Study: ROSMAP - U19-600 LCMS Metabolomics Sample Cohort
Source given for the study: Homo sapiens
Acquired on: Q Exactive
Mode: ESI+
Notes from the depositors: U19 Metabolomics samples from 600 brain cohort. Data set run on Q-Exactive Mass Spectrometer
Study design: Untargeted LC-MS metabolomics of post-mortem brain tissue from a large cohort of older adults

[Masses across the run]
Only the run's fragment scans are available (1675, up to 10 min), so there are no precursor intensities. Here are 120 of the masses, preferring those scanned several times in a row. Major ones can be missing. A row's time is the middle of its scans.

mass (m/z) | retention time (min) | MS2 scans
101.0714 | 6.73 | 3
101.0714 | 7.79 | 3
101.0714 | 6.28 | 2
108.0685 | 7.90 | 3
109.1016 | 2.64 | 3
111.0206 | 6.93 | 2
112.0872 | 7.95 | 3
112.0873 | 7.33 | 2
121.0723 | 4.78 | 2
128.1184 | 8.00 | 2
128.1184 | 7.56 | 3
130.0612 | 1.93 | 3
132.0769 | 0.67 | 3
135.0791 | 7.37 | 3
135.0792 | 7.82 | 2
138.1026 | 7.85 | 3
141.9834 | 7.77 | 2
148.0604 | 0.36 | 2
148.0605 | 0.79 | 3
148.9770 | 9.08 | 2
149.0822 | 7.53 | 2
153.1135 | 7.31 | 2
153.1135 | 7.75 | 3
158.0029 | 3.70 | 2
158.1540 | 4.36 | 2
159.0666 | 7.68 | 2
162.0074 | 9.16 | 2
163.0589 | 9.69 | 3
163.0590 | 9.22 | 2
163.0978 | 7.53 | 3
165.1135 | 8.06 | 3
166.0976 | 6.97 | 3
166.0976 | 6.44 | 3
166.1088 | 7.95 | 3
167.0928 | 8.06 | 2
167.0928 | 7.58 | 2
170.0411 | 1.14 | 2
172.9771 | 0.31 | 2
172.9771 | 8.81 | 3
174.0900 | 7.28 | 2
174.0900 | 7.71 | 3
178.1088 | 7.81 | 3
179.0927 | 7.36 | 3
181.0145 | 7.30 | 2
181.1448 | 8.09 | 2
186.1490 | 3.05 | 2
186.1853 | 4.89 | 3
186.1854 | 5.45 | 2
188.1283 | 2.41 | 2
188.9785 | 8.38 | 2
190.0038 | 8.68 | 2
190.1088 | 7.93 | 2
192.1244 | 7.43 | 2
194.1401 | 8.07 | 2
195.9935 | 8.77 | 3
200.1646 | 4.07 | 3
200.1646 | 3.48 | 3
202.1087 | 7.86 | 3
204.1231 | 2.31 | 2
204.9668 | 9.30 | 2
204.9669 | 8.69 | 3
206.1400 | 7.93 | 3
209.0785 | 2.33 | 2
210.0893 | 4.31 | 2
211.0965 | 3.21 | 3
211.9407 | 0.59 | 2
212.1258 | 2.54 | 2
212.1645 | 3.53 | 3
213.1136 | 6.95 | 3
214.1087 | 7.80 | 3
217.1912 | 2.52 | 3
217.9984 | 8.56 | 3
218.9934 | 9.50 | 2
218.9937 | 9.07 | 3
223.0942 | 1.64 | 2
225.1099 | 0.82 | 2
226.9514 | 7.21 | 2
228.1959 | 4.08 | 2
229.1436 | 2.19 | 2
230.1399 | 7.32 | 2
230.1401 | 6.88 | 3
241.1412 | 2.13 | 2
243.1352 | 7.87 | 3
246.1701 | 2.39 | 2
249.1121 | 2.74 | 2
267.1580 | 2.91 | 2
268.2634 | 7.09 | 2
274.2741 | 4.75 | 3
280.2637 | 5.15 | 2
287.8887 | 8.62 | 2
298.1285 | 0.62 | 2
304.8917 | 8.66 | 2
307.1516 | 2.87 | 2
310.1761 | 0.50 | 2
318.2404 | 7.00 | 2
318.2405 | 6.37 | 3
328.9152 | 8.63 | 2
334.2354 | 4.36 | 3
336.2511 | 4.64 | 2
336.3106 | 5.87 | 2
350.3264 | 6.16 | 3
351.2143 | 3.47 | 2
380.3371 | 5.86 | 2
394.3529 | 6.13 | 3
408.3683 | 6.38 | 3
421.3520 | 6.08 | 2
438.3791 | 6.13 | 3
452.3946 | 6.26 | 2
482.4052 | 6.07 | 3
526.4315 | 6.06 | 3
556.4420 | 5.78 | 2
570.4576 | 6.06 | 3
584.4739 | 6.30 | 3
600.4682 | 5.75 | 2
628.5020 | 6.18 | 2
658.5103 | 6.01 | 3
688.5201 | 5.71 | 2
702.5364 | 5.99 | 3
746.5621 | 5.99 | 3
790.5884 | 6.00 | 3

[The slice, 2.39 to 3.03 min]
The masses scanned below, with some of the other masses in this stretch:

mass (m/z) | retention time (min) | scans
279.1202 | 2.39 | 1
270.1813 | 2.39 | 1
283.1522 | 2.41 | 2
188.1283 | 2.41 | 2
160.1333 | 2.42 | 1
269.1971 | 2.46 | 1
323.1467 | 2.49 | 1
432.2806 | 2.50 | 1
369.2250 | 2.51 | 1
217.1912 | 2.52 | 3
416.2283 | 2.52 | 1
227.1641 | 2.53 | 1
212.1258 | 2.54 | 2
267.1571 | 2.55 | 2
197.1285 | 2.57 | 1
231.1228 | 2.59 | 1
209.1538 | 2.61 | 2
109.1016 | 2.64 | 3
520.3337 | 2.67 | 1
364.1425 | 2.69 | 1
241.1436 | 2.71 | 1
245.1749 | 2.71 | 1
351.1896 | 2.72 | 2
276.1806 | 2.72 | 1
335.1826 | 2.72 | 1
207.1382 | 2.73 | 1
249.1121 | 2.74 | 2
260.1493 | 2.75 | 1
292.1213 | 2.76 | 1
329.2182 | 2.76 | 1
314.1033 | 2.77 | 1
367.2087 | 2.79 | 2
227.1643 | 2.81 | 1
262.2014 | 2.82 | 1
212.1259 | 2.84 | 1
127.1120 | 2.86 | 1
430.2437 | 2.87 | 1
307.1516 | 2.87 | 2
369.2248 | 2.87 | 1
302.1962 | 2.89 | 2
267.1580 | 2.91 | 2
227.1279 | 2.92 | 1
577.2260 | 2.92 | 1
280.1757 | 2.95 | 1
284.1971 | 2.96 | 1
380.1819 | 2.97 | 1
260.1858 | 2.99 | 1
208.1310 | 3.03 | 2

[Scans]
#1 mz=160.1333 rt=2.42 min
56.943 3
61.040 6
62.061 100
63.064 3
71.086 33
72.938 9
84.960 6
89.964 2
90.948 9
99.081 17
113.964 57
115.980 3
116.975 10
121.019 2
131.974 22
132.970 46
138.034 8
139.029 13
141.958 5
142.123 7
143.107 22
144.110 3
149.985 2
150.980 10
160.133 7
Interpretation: Composition C8H18NO2+; not identified further.
Peak formulas, by exact mass: 62.061 C2H8NO+ loss of C6H10O | 71.086 C5H11+ loss of C3H7NO2 | 99.081 C6H11O+ loss of C2H7NO | 142.123 C8H16NO+ loss of H2O | 143.107 C8H15O2+ loss of NH3 | 160.133 C8H18NO2+ (precursor)

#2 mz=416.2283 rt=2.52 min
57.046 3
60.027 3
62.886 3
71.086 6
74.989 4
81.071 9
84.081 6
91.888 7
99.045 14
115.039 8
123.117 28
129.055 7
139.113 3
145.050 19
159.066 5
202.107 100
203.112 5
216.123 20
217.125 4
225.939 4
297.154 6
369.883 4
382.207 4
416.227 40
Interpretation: Ion C20H34NO8+, likely [M+H]+ of C20H33NO8; structure open.
Peak formulas, by exact mass: 71.086 C5H11+ | 81.071 C6H9+ | 84.081 C5H10N+ | 99.045 C5H7O2+ | 115.039 C5H7O3+ | 123.117 C9H15+ | 129.055 C6H9O3+ | 145.050 C6H9O4+ | 159.066 C7H11O4+ | 202.107 C9H16NO4+ | 216.123 C10H18NO4+ | 416.227 C20H34NO8+ (precursor)

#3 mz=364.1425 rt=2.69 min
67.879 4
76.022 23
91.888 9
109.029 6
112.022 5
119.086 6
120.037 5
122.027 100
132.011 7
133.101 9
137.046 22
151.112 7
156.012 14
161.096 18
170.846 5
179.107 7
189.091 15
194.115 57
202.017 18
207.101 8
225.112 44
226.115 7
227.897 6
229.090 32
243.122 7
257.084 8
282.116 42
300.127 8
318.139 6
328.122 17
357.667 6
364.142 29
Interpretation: Ion C15H26NO7S+, likely [M+H]+ of C15H25NO7S; structure open.
Peak formulas, by exact mass: 76.022 C2H6NS+ | 109.029 C6H5O2+ | 112.022 C5H6NS+ | 119.086 C9H11+ | 122.027 C3H8NO2S+ | 132.011 C4H6NO2S+ | 133.101 C10H13+ | 151.112 C10H15O+ | 156.012 C6H6NO2S+ | 161.096 C11H13O+ | 179.107 C11H15O2+ | 189.091 C12H13O2+ | 202.017 C7H8NO4S+ | 207.101 C12H15O3+ | 225.112 C12H17O4+ | 229.090 C11H17O3S+ | 257.084 C12H17O4S+ | 282.116 C14H20NO3S+ | 300.127 C14H22NO4S+ loss of CH2O2 + H2O | 318.139 C14H24NO5S+ loss of CH2O2 | 328.122 C15H22NO5S+ loss of 2 H2O | 364.142 C15H26NO7S+ (precursor)

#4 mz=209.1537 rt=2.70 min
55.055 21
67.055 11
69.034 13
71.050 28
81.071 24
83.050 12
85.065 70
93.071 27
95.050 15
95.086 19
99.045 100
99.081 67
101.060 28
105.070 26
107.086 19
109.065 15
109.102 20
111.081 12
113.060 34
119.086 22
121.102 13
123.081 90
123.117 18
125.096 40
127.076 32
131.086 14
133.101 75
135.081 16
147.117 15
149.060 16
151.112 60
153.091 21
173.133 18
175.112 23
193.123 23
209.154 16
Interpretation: Composition C13H21O2+; not identified further.
Peak formulas, by exact mass: 55.055 C4H7+ | 67.055 C5H7+ | 69.034 C4H5O+ | 71.050 C4H7O+ | 81.071 C6H9+ | 83.050 C5H7O+ | 85.065 C5H9O+ | 93.071 C7H9+ | 95.050 C6H7O+ | 95.086 C7H11+ | 99.045 C5H7O2+ | 99.081 C6H11O+ | 101.060 C5H9O2+ | 105.070 C8H9+ | 107.086 C8H11+ | 109.065 C7H9O+ | 109.102 C8H13+ | 111.081 C7H11O+ loss of C6H10O | 113.060 C6H9O2+ loss of C7H12 | 119.086 C9H11+ loss of C4H10O2 | 121.102 C9H13+ loss of C4H8O2 | 123.081 C8H11O+ loss of C5H10O | 123.117 C9H15+ loss of C4H6O2 | 125.096 C8H13O+ loss of C5H8O | 127.076 C7H11O2+ loss of C6H10 | 131.086 C10H11+ | 133.101 C10H13+ loss of C3H8O2 | 135.081 C9H11O+ loss of C4H10O | 147.117 C11H15+ loss of C2H6O2 | 151.112 C10H15O+ loss of C3H6O | 153.091 C9H13O2+ loss of C4H8 | 173.133 C13H17+ loss of 2 H2O | 175.112 C12H15O+ | 193.123 C12H17O2+ loss of CH4 | 209.154 C13H21O2+ (precursor)

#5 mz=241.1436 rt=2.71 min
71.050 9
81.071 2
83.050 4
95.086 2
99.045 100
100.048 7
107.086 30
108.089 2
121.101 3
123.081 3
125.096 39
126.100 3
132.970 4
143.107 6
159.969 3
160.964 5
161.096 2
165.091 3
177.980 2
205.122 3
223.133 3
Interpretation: Composition C13H21O4+; not identified further.
Peak formulas, by exact mass: 71.050 C4H7O+ | 99.045 C5H7O2+ | 107.086 C8H11+ | 125.096 C8H13O+ | 143.107 C8H15O2+ loss of C5H6O2

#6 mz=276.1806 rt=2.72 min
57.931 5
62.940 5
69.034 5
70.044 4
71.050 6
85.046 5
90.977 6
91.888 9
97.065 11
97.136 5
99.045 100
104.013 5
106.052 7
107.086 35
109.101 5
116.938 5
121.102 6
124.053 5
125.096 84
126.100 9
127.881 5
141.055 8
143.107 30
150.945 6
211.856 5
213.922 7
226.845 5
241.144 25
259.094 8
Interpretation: Ion C13H26NO5+, likely [M+NH4]+ of C13H22O5; structure open.
Peak formulas, by exact mass: 69.034 C4H5O+ | 71.050 C4H7O+ | 97.065 C6H9O+ | 99.045 C5H7O2+ | 107.086 C8H11+ | 109.101 C8H13+ | 121.102 C9H13+ | 125.096 C8H13O+ | 141.055 C7H9O3+ | 143.107 C8H15O2+ | 241.144 C13H21O4+ loss of H2O + NH3

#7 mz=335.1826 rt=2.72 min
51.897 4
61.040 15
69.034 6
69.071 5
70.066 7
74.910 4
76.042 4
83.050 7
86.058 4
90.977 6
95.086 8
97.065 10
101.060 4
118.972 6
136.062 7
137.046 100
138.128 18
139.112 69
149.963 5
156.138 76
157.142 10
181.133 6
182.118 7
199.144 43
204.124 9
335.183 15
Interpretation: Ion formula probably C17H28NaO5+. Another ion of the same compound would help confirm this.

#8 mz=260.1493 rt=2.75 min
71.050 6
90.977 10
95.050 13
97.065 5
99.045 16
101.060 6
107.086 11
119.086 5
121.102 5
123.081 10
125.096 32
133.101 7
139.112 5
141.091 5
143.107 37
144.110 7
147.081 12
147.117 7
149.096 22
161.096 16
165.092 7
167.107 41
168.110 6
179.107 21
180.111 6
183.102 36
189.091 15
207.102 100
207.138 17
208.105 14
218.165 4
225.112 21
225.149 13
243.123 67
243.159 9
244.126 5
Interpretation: Composition C12H22NO5+; not identified further.
Peak formulas, by exact mass: 71.050 C4H7O+ | 95.050 C6H7O+ | 97.065 C6H9O+ | 99.045 C5H7O2+ | 101.060 C5H9O2+ | 107.086 C8H11+ | 119.086 C9H11+ | 121.102 C9H13+ | 123.081 C8H11O+ | 125.096 C8H13O+ | 133.101 C10H13+ | 139.112 C9H15O+ | 141.091 C8H13O2+ | 143.107 C8H15O2+ | 147.081 C10H11O+ | 147.117 C11H15+ | 149.096 C10H13O+ | 161.096 C11H13O+ | 165.092 C10H13O2+ | 167.107 C10H15O2+ loss of C2H7NO3 | 179.107 C11H15O2+ | 183.102 C10H15O3+ loss of C2H7NO2 | 189.091 C12H13O2+ | 207.102 C12H15O3+ loss of 2 H2O + NH3 | 225.112 C12H17O4+ loss of H2O + NH3 | 243.123 C12H19O5+ loss of NH3

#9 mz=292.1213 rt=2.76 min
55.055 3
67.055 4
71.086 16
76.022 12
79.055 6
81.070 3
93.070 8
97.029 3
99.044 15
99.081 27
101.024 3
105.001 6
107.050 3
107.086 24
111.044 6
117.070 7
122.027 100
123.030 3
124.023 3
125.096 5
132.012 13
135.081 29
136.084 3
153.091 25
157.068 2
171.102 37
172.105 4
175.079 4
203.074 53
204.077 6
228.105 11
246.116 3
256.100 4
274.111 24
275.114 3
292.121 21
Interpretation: Ion C12H22NO5S+, likely [M+H]+ of C12H21NO5S; structure open.
Peak formulas, by exact mass: 67.055 C5H7+ | 71.086 C5H11+ | 76.022 C2H6NS+ | 79.055 C6H7+ | 93.070 C7H9+ | 99.044 C5H7O2+ | 99.081 C6H11O+ | 105.001 C3H5O2S+ | 107.086 C8H11+ | 111.044 C6H7O2+ | 117.070 C9H9+ | 122.027 C3H8NO2S+ | 125.096 C8H13O+ | 132.012 C4H6NO2S+ | 135.081 C9H11O+ | 153.091 C9H13O2+ | 171.102 C9H15O3+ | 175.079 C8H15O2S+ | 203.074 C9H15O3S+ loss of C3H7NO2 | 228.105 C11H18NO2S+ loss of CH2O2 + H2O | 274.111 C12H20NO4S+ loss of H2O | 292.121 C12H22NO5S+ (precursor)

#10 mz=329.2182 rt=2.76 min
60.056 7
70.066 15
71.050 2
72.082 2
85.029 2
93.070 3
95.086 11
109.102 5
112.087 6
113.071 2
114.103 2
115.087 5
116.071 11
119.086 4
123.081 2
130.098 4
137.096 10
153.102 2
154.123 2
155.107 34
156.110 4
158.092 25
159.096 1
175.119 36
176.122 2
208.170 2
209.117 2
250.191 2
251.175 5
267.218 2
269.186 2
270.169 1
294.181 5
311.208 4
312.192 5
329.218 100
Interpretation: Level 3: related to the [M+H]+ ion of a known compound, CCCC=CC(=O)NC(CCCNC(=N)N)C(=O)O, with +C3H6O (+58.0419 Da). So [M+H]+ of C15H28N4O4. The link is tentative.
Peak formulas, by exact mass: 70.066 C4H8N+ | 72.082 C4H10N+ | 112.087 C5H10N3+ | 113.071 C5H9N2O+ | 114.103 C5H12N3+ | 115.087 C5H11N2O+ | 116.071 C5H10NO2+ | 130.098 C5H12N3O+ | 137.096 C9H13O+ | 155.107 C9H15O2+ | 158.092 C6H12N3O2+ | 175.119 C6H15N4O2+ | 269.186 C14H25N2O3+ loss of CH4N2O | 311.208 C15H27N4O3+ loss of H2O | 312.192 C15H26N3O4+ loss of NH3 | 329.218 C15H29N4O4+ (precursor)

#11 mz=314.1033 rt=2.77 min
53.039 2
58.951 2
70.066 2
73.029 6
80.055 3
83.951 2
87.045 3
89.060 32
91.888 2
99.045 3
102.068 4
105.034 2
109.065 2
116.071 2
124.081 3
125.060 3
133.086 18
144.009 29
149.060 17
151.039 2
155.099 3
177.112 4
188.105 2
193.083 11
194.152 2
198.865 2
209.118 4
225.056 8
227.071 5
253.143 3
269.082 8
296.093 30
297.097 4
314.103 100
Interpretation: Comes out with scan 9, and the two masses fit one molecule, C12H21NO5S, as [M+H]+ there and [M+Na]+ here. So this ion is probably C12H21NNaO5S+.
Peak formulas, by exact mass: 53.039 C4H5+ | 70.066 C4H8N+ | 73.029 C3H5O2+ | 87.045 C4H7O2+ | 89.060 C4H9O2+ | 99.045 C5H7O2+ | 105.034 C7H5O+ | 109.065 C7H9O+ | 116.071 C5H10NO2+ | 125.060 C7H9O2+ | 133.086 C6H13O3+ | 149.060 C9H9O2+ | 151.039 C8H7O3+ | 177.112 C8H17O4+ | 188.105 C10H15NNaO+ | 193.083 C9H14NaO3+ | 194.152 C10H21NNaO+ | 209.118 C12H17O3+ | 225.056 C9H14NaO3S+ loss of C3H7NO2 | 227.071 C9H16NaO3S+ loss of C3H5NO2 | 269.082 C11H18NaO4S+ loss of CH3NO | 296.093 C12H19NNaO4S+ loss of H2O | 314.103 C12H21NNaO5S+ (precursor)

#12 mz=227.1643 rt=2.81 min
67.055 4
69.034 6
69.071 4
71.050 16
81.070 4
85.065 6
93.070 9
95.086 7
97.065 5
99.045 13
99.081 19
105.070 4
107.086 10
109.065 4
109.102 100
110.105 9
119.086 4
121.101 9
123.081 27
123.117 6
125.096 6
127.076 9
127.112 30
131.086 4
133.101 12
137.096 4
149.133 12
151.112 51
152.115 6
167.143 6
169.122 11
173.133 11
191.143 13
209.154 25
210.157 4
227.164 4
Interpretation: Composition C13H23O3+; not identified further.
Peak formulas, by exact mass: 69.034 C4H5O+ | 69.071 C5H9+ | 71.050 C4H7O+ | 85.065 C5H9O+ | 93.070 C7H9+ | 95.086 C7H11+ | 97.065 C6H9O+ | 99.045 C5H7O2+ | 99.081 C6H11O+ | 107.086 C8H11+ | 109.065 C7H9O+ | 109.102 C8H13+ | 119.086 C9H11+ | 121.101 C9H13+ | 123.081 C8H11O+ | 123.117 C9H15+ | 125.096 C8H13O+ | 127.076 C7H11O2+ | 127.112 C8H15O+ | 133.101 C10H13+ | 137.096 C9H13O+ loss of C4H10O2 | 149.133 C11H17+ loss of C2H6O3 | 151.112 C10H15O+ loss of C3H8O2 | 167.143 C11H19O+ loss of C2H4O2 | 169.122 C10H17O2+ loss of C3H6O | 173.133 C13H17+ loss of 3 H2O | 191.143 C13H19O+ loss of 2 H2O | 209.154 C13H21O2+ loss of H2O | 227.164 C13H23O3+ (precursor)

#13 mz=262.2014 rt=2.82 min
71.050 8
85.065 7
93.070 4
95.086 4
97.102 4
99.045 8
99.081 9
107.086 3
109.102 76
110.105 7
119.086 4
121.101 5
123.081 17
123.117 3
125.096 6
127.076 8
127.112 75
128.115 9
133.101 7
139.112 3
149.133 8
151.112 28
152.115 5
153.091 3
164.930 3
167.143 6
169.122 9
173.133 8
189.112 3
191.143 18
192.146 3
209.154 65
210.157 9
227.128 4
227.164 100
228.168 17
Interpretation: Ion C13H28NO4+, likely [M+NH4]+ of C13H24O4; structure open.
Peak formulas, by exact mass: 71.050 C4H7O+ | 85.065 C5H9O+ | 99.045 C5H7O2+ | 99.081 C6H11O+ | 109.102 C8H13+ | 119.086 C9H11+ | 121.101 C9H13+ | 123.081 C8H11O+ | 125.096 C8H13O+ | 127.076 C7H11O2+ | 127.112 C8H15O+ | 133.101 C10H13+ | 149.133 C11H17+ | 151.112 C10H15O+ | 167.143 C11H19O+ | 169.122 C10H17O2+ | 173.133 C13H17+ | 191.143 C13H19O+ | 209.154 C13H21O2+ loss of 2 H2O + NH3 | 227.164 C13H23O3+ loss of H2O + NH3
Possible structures for C13H24O4 [M+NH4]+ (probability): CC(=O)CCC(O)C1(C)CCC(C(C)(C)O)O1: 0.11 | not listed: 0.89

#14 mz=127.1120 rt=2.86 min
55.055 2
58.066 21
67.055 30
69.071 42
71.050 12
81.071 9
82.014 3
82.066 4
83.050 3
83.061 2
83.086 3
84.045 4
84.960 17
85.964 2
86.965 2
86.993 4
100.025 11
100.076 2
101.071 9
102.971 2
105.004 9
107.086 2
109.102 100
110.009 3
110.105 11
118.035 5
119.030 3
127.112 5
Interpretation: Composition C8H15O+; not identified further.
Peak formulas, by exact mass: 67.055 C5H7+ loss of C3H8O | 69.071 C5H9+ loss of C3H6O | 71.050 C4H7O+ loss of C4H8 | 81.071 C6H9+ loss of C2H6O | 109.102 C8H13+ loss of H2O | 127.112 C8H15O+ (precursor)
Possible structures for C8H14O [M+H]+ (probability): sulcatone, CC(=O)CCC=C(C)C: 0.17 | 5-Octen-2-one, CCC=CCCC(C)=O: 0.05 | 5-Methyl-5-hepten-2-one, CC=C(C)CCC(C)=O: 0.05 | not listed: 0.73

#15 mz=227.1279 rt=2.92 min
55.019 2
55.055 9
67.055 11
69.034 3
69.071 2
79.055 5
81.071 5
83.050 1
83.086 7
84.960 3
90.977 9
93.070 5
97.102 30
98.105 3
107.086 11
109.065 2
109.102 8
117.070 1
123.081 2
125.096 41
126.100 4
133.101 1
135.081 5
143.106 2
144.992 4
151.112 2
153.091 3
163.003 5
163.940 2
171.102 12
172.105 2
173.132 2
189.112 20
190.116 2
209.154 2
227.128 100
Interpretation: Composition C12H19O4+; not identified further. Possibly formed in the source.
Peak formulas, by exact mass: 55.055 C4H7+ | 67.055 C5H7+ | 69.034 C4H5O+ | 69.071 C5H9+ | 79.055 C6H7+ | 81.071 C6H9+ | 83.086 C6H11+ | 93.070 C7H9+ | 97.102 C7H13+ | 107.086 C8H11+ | 109.102 C8H13+ | 123.081 C8H11O+ | 125.096 C8H13O+ | 135.081 C9H11O+ loss of C3H8O3 | 143.106 C8H15O2+ loss of C4H4O2 | 153.091 C9H13O2+ loss of C3H6O2 | 171.102 C9H15O3+ loss of C3H4O | 189.112 C9H17O4+ loss of C3H2 | 227.128 C12H19O4+ (precursor)

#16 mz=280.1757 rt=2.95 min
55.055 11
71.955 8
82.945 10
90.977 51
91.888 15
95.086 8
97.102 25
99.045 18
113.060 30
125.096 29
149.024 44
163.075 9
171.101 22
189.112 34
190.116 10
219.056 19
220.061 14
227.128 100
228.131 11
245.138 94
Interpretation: Ion C12H26NO6+, likely [M+NH4]+ of C12H22O6; structure open.
Peak formulas, by exact mass: 55.055 C4H7+ | 95.086 C7H11+ | 97.102 C7H13+ | 99.045 C5H7O2+ | 113.060 C6H9O2+ | 125.096 C8H13O+ | 163.075 C10H11O2+ | 171.101 C9H15O3+ | 189.112 C9H17O4+ loss of C3H9NO2 | 227.128 C12H19O4+ loss of 2 H2O + NH3 | 245.138 C12H21O5+ loss of H2O + NH3

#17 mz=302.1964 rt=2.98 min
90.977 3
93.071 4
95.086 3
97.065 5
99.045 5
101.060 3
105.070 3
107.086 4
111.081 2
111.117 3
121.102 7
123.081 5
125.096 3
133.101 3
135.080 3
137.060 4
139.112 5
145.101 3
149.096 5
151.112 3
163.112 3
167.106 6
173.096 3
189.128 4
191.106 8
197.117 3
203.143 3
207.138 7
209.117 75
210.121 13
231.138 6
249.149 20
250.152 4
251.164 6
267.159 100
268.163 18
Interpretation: Ion C15H28NO5+, likely [M+NH4]+ of C15H24O5; structure open.
Peak formulas, by exact mass: 93.071 C7H9+ | 97.065 C6H9O+ | 99.045 C5H7O2+ | 121.102 C9H13+ | 123.081 C8H11O+ | 139.112 C9H15O+ | 149.096 C10H13O+ | 167.106 C10H15O2+ | 189.128 C13H17O+ | 191.106 C12H15O2+ | 207.138 C13H19O2+ | 209.117 C12H17O3+ | 231.138 C15H19O2+ | 249.149 C15H21O3+ loss of 2 H2O + NH3 | 267.159 C15H23O4+ loss of H2O + NH3

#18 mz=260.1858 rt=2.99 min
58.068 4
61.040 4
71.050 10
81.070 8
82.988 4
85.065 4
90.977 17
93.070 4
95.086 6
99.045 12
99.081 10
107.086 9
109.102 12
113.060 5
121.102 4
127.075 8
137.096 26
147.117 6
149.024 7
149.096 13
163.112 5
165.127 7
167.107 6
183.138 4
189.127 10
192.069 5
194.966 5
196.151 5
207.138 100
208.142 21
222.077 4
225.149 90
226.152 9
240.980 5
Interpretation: Ion C13H26NO4+, likely [M+NH4]+ of C13H22O4; structure open.
Peak formulas, by exact mass: 71.050 C4H7O+ | 81.070 C6H9+ | 85.065 C5H9O+ | 93.070 C7H9+ | 95.086 C7H11+ | 99.045 C5H7O2+ | 99.081 C6H11O+ | 107.086 C8H11+ | 109.102 C8H13+ | 113.060 C6H9O2+ | 121.102 C9H13+ | 127.075 C7H11O2+ | 137.096 C9H13O+ | 147.117 C11H15+ | 149.096 C10H13O+ | 163.112 C11H15O+ | 165.127 C11H17O+ | 167.107 C10H15O2+ | 183.138 C11H19O2+ loss of C2H7NO2 | 189.127 C13H17O+ | 207.138 C13H19O2+ loss of 2 H2O + NH3 | 225.149 C13H21O3+ loss of H2O + NH3

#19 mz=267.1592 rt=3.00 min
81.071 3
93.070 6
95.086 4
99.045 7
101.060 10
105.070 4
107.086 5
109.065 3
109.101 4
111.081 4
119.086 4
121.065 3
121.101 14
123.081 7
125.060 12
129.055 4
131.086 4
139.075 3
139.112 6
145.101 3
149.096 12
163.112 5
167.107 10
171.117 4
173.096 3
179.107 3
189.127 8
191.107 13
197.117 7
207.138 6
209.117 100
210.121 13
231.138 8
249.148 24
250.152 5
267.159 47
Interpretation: Elutes with scan 17, and together they fit one molecule, C15H24O5, as [M+NH4]+ there and [M+H-H2O]+ here. So this ion is probably C15H23O4+.
Peak formulas, by exact mass: 93.070 C7H9+ | 99.045 C5H7O2+ | 101.060 C5H9O2+ | 107.086 C8H11+ | 109.101 C8H13+ | 121.101 C9H13+ | 123.081 C8H11O+ | 125.060 C7H9O2+ | 131.086 C10H11+ | 139.112 C9H15O+ | 149.096 C10H13O+ | 163.112 C11H15O+ | 167.107 C10H15O2+ | 171.117 C13H15+ | 189.127 C13H17O+ loss of C2H6O3 | 191.107 C12H15O2+ loss of C3H8O2 | 197.117 C11H17O3+ loss of C4H6O | 207.138 C13H19O2+ loss of C2H4O2 | 209.117 C12H17O3+ loss of C3H6O | 231.138 C15H19O2+ loss of 2 H2O | 249.148 C15H21O3+ loss of H2O | 267.159 C15H23O4+ (precursor)

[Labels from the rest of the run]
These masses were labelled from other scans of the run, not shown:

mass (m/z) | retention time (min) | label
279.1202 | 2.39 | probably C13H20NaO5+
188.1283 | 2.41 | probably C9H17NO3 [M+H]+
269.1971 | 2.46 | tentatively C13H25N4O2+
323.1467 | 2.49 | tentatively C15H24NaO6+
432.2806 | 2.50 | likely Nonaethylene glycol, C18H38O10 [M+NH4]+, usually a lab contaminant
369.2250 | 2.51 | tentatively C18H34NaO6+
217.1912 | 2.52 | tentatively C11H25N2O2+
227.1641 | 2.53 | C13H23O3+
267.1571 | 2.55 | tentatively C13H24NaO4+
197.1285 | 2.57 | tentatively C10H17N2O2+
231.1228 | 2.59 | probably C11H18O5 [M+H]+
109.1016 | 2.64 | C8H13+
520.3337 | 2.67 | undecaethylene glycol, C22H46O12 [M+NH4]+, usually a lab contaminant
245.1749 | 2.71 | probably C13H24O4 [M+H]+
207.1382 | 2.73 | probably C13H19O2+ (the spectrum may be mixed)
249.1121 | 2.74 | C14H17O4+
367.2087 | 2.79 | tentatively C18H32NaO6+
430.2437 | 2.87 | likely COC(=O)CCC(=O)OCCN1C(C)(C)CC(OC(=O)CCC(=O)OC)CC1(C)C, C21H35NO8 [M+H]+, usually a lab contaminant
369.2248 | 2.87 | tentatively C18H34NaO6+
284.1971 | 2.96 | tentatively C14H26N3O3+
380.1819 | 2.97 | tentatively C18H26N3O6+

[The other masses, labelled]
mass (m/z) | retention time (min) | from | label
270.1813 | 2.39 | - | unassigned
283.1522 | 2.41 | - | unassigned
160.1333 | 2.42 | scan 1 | C8H18NO2+
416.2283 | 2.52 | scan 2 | probably C20H33NO8 [M+H]+
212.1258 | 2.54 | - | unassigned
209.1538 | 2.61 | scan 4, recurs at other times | C13H21O2+ (perhaps background, or a peak's tail)
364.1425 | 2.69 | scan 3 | probably C15H25NO7S [M+H]+
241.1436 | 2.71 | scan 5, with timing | probably [M+H-H2O]+ of the molecule that gives 276.1806 (C13H22O5)
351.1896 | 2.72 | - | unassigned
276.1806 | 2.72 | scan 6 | probably C13H22O5 [M+NH4]+
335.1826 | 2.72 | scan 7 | tentatively C17H28NaO5+
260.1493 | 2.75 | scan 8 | C12H22NO5+
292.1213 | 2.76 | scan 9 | probably C12H21NO5S [M+H]+
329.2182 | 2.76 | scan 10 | probably C15H28N4O4 [M+H]+
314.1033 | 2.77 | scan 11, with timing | probably [M+Na]+ of the molecule that gives 292.1213 (C12H21NO5S)
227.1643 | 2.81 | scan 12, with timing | probably [M+H-H2O]+ of the molecule that gives 262.2014 (C13H24O4)
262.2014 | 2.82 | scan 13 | probably C13H24O4 [M+NH4]+
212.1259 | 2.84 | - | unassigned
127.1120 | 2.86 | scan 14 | C8H15O+
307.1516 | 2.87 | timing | probably [M+Na]+ of the molecule that gives 302.1962 (C15H24O5)
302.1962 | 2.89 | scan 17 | probably C15H24O5 [M+NH4]+
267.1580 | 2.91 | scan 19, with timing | probably [M+H-H2O]+ of the molecule that gives 302.1962 (C15H24O5)
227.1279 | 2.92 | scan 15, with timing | probably [M+H-2H2O]+ of the molecule that gives 280.1757 (C12H22O6)
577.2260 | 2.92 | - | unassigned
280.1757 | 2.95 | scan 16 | probably C12H22O6 [M+NH4]+
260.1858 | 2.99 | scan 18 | probably C13H22O4 [M+NH4]+
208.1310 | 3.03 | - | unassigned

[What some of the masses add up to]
- At 2.72 min, 2 masses probably come from one molecule, C13H22O5: 276.1806 [M+NH4]+ and 241.1436 [M+H-H2O]+.
- At 2.76 min, 2 masses probably come from one molecule, C12H21NO5S: 292.1213 [M+H]+ and 314.1033 [M+Na]+.
- At 2.82 min, 2 masses probably come from one molecule, C13H24O4: 262.2014 [M+NH4]+ and 227.1643 [M+H-H2O]+.
- At 2.89 min, 3 masses probably come from one molecule, C15H24O5: 302.1962 [M+NH4]+, 307.1516 [M+Na]+ and 267.1580 [M+H-H2O]+.
- At 2.95 min, 2 masses probably come from one molecule, C12H22O6: 280.1757 [M+NH4]+ and 227.1279 [M+H-2H2O]+.